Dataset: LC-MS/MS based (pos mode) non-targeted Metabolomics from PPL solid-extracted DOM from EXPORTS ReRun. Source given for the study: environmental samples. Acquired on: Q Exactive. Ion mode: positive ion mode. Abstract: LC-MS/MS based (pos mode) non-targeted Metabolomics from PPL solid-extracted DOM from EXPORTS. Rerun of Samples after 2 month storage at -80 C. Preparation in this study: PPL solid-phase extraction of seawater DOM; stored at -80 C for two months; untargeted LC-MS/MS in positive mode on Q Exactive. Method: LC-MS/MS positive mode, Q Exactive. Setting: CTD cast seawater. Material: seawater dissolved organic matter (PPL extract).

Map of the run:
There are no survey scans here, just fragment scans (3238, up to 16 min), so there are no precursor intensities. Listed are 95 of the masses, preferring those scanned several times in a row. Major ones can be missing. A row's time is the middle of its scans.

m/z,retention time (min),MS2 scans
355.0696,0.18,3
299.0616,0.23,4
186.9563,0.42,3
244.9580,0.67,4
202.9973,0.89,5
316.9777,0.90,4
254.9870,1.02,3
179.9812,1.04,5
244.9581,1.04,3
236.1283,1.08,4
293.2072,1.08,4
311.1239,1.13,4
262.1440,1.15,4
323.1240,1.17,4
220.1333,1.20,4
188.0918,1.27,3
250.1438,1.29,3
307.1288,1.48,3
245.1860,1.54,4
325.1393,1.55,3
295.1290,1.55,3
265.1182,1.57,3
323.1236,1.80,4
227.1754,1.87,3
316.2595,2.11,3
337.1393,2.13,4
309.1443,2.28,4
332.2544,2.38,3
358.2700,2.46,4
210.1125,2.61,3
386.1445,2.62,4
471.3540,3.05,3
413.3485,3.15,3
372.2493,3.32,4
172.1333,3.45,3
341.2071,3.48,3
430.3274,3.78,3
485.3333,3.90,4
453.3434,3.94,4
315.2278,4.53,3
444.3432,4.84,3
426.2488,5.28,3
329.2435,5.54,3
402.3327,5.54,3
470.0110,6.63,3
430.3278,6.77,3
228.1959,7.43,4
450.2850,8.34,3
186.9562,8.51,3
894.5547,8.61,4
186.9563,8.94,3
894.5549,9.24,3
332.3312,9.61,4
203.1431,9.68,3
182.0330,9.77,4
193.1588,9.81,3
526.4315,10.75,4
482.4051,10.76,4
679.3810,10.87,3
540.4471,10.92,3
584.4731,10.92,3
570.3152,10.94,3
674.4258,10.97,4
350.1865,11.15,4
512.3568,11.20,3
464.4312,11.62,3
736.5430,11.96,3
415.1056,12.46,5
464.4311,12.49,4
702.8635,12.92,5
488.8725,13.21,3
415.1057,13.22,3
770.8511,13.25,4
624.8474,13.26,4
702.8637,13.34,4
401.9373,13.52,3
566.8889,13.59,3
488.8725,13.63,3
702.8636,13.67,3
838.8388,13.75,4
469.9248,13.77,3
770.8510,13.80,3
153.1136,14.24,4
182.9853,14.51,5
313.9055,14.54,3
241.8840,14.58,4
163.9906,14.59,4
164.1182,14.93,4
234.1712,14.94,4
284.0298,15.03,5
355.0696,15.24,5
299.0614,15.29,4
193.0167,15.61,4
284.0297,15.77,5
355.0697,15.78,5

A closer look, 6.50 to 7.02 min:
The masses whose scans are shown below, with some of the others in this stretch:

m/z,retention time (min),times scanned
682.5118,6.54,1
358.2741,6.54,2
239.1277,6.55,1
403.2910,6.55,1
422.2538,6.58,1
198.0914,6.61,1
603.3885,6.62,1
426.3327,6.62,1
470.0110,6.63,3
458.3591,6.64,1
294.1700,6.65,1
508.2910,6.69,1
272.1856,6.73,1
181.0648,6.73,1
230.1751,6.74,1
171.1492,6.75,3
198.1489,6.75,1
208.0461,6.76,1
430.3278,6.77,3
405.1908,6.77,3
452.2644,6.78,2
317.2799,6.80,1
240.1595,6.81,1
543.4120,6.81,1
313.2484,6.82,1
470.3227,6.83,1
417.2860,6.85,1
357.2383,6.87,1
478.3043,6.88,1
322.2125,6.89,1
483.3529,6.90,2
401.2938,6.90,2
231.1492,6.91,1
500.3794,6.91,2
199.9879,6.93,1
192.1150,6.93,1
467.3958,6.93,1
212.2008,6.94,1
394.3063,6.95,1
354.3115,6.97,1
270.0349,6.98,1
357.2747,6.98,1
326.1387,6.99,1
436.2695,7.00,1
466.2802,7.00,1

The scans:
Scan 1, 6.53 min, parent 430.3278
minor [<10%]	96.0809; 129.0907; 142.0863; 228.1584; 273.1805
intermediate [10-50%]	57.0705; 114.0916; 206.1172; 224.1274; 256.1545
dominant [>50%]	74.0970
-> Ranked ion formulas (unconfirmed): C22H44N3O5+ 0.34. Small ions: 114.0916 C6H12NO+, 96.0809 C6H10N+, 74.0970 C4H12N+, 57.0705 C4H9+.

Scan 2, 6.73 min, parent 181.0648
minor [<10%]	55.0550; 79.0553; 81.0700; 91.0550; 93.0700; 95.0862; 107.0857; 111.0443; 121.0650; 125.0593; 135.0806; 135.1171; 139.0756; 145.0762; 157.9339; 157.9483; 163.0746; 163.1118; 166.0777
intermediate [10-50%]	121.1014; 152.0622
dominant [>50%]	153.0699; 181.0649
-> Composition C13H9O+; not identified further. A better scan would help confirm this.
Chance of each structure: Fluorenone, O=C1c2ccccc2-c2ccccc21 as [M+H]+: 25%; 4-phenylbenzoic-acid, O=C(O)c1ccc(-c2ccccc2)cc1 as [M+H-H2O]+: 4%; 2-phenylbenzoic acid, O=C(O)c1ccccc1-c1ccccc1 as [M+H-H2O]+: 3%; Phenalen-1-one, O=C1C=Cc2cccc3cccc1c23 as [M+H]+: 3%; not listed: 65%

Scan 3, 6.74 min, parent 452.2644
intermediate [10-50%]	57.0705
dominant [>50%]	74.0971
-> Ranked ion formulas (unconfirmed): C24H38NO7+ 0.64. Small ions: 74.0971 C4H12N+.

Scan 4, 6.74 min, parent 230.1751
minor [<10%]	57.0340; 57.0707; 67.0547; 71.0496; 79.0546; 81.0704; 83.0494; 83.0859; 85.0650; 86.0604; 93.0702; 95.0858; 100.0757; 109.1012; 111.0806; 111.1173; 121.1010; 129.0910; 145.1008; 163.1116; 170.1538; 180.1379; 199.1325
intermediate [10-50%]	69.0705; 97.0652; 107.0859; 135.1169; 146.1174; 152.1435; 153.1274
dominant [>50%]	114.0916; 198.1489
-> Ion C12H24NO3+, likely [M+H]+ of C12H23NO3; structure open.

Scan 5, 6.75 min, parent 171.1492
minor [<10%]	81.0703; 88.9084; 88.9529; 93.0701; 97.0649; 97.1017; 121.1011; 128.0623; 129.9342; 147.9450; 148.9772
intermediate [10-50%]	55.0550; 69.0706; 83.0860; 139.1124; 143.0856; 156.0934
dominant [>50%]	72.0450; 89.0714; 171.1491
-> Ion C9H19N2O+, likely [M+H]+ of C9H18N2O; structure open.
Chance of each structure for C9H18N2O [M+H]+: 3-Cyclohexyl-1,1-dimethylurea, CN(C)C(=O)NC1CCCCC1: 48%; not listed: 52%

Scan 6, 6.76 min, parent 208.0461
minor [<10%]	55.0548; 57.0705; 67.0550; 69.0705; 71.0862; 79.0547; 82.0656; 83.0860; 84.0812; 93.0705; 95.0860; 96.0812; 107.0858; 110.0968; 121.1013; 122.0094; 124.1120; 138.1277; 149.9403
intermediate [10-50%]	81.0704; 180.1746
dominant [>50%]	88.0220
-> Ranked ion formulas (unconfirmed): C7H14NO2S2+ 0.55. If right, neutral C7H13NO2S2, [M+H]+.

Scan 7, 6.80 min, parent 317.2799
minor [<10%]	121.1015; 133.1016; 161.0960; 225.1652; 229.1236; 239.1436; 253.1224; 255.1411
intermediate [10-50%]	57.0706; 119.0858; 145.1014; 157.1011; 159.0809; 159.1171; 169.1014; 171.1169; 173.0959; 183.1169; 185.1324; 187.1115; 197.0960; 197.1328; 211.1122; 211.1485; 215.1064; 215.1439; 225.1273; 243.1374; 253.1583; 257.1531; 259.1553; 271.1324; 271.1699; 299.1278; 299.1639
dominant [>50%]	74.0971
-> Small ions: 74.0971 C4H12N+.

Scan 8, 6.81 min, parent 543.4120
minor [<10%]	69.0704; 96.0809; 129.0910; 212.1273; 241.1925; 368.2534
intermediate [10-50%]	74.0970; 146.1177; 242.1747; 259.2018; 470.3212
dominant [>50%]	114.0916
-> Ranked ion formulas (unconfirmed): C28H55N4O6+ 0.29. Small ions: 146.1177 C7H16NO2+, 129.0910 C7H13O2+, 114.0916 C6H12NO+, 74.0970 C4H12N+, 69.0704 C5H9+.

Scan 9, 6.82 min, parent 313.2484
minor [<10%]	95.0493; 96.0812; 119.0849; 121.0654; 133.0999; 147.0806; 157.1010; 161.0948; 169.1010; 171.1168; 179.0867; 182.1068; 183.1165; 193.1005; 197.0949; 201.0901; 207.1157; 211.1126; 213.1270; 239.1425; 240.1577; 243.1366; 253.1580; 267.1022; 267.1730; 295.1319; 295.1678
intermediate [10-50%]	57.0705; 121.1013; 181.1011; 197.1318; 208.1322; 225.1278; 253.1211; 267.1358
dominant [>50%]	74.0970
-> Ion C17H33N2O3+, likely [M+H]+ of C17H32N2O3; structure open.

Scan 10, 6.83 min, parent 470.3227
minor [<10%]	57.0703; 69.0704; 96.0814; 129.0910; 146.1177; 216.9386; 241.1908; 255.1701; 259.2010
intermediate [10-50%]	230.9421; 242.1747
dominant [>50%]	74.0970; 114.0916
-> Tentative composition C24H44N3O6+.

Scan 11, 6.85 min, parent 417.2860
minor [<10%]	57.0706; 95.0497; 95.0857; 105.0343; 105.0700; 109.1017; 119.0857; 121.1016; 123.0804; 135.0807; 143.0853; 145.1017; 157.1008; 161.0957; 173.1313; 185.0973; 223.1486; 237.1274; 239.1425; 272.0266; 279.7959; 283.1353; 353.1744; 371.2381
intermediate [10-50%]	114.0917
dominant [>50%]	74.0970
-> Ranked ion formulas (unconfirmed): C23H37N4O3+ 0.35. Small ions: 114.0917 C6H12NO+, 95.0857 C7H11+, 74.0970 C4H12N+.

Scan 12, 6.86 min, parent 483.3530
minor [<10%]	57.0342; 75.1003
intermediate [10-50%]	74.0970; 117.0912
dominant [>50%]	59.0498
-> [M+H]+ of C24H50O9; probably PPG (8), CC(O)COC(C)COC(C)COC(C)COC(C)COC(C)COC(C)COC(C)CO or a near isomer. Likely class: Organooxygen compounds.
Chance of each structure for C24H50O9 [M+H]+: PPG (8), CC(O)COC(C)COC(C)COC(C)COC(C)COC(C)COC(C)COC(C)CO: 43%; CC(O)COC(C)COC(C)COC(C)COCC(C)OCC(C)OCC(C)OCC(C)O: 6%; not listed: 51%

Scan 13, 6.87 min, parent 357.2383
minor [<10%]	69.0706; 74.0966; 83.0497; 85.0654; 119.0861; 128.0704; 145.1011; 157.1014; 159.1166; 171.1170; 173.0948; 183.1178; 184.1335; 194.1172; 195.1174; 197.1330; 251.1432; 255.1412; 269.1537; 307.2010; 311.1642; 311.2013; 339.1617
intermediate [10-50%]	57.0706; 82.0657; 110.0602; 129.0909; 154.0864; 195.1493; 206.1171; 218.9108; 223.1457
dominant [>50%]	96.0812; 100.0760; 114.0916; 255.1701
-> Ion C18H33N2O5+, likely [M+H]+ of C18H32N2O5; structure open.

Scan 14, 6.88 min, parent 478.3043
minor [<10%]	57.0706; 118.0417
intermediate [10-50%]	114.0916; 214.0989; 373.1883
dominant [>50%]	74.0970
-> Ranked ion formulas (unconfirmed): C27H41N3NaO3+ 0.10. Small ions: 114.0916 C6H12NO+, 74.0970 C4H12N+.

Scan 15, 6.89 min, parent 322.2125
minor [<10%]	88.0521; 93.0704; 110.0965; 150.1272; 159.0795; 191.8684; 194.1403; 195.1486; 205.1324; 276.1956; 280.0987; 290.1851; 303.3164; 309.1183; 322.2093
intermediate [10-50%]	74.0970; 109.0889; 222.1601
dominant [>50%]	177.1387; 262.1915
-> Tentative composition C17H28N3O3+.

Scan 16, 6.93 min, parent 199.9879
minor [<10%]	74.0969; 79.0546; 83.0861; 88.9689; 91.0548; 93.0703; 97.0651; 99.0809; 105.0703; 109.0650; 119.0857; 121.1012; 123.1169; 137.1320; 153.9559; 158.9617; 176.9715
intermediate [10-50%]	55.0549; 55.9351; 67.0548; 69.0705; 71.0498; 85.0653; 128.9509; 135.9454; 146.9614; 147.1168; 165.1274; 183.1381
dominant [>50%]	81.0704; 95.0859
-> Reads as iron adduct ion (FeC5H8N2O3+). A better scan would help confirm this.

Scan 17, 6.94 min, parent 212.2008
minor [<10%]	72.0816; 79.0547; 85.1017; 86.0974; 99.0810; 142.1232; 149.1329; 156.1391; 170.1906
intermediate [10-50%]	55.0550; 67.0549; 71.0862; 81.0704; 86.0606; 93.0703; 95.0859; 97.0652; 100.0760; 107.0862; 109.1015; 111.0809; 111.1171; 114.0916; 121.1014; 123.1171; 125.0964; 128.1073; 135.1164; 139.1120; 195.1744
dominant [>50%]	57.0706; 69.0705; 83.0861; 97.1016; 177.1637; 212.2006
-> Composition C13H26NO+; not identified further.

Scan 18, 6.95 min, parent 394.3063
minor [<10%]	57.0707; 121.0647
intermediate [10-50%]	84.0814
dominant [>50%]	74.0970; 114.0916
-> Level 4: C22H39N3O3 | [M+H]+.

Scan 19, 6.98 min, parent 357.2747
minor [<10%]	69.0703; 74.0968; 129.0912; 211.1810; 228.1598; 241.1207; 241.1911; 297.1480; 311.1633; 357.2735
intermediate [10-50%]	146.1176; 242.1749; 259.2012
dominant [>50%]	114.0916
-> Ion C19H37N2O4+, likely [M+H]+ of C19H36N2O4; structure open. Likely class: Fatty Acyls.

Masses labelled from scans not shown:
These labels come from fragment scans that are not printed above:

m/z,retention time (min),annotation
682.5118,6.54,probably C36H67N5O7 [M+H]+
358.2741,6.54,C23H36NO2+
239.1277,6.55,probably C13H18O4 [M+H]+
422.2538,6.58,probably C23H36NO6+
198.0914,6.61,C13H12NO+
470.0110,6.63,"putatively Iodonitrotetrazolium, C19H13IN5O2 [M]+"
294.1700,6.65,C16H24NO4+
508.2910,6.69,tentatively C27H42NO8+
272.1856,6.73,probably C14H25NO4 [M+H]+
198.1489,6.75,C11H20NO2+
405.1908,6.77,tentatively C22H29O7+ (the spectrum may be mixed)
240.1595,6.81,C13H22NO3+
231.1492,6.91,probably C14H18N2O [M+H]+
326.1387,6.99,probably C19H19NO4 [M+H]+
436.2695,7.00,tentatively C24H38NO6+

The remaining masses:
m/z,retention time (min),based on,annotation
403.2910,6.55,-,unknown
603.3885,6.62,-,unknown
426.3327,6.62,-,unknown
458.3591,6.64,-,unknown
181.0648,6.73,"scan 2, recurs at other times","probably C13H9O+ (perhaps background, or a peak's tail)"
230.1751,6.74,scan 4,probably C12H23NO3 [M+H]+
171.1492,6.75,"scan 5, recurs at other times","probably C9H18N2O [M+H]+ (perhaps background, or a peak's tail)"
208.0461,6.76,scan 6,unknown
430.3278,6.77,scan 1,unknown
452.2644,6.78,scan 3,unknown
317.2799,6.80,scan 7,unknown
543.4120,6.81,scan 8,unknown
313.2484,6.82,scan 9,probably C17H32N2O3 [M+H]+
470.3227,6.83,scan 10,tentatively C24H44N3O6+
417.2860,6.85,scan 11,unknown
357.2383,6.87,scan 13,probably C18H32N2O5 [M+H]+
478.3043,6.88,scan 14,unknown
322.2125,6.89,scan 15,tentatively C17H28N3O3+
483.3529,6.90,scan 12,"likely PPG (8) or an isomer, C24H50O9 [M+H]+, usually a lab contaminant"
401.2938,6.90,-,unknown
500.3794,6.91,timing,"probably [M+NH4]+ of the molecule that gives 483.3529 (likely PPG (8) or an isomer), usually a lab contaminant"
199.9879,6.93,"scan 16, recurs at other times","probably an iron adduct ion (perhaps background, or a peak's tail)"
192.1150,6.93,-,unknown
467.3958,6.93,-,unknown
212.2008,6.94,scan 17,C13H26NO+
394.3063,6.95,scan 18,probably C22H39N3O3 [M+H]+
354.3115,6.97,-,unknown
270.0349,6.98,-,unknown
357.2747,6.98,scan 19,probably C19H36N2O4 [M+H]+
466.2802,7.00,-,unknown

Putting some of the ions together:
- At 6.90 min, 2 masses probably come from one molecule, likely PPG (8) or an isomer (C24H50O9), usually a lab contaminant: 483.3529 [M+H]+ and 500.3794 [M+NH4]+.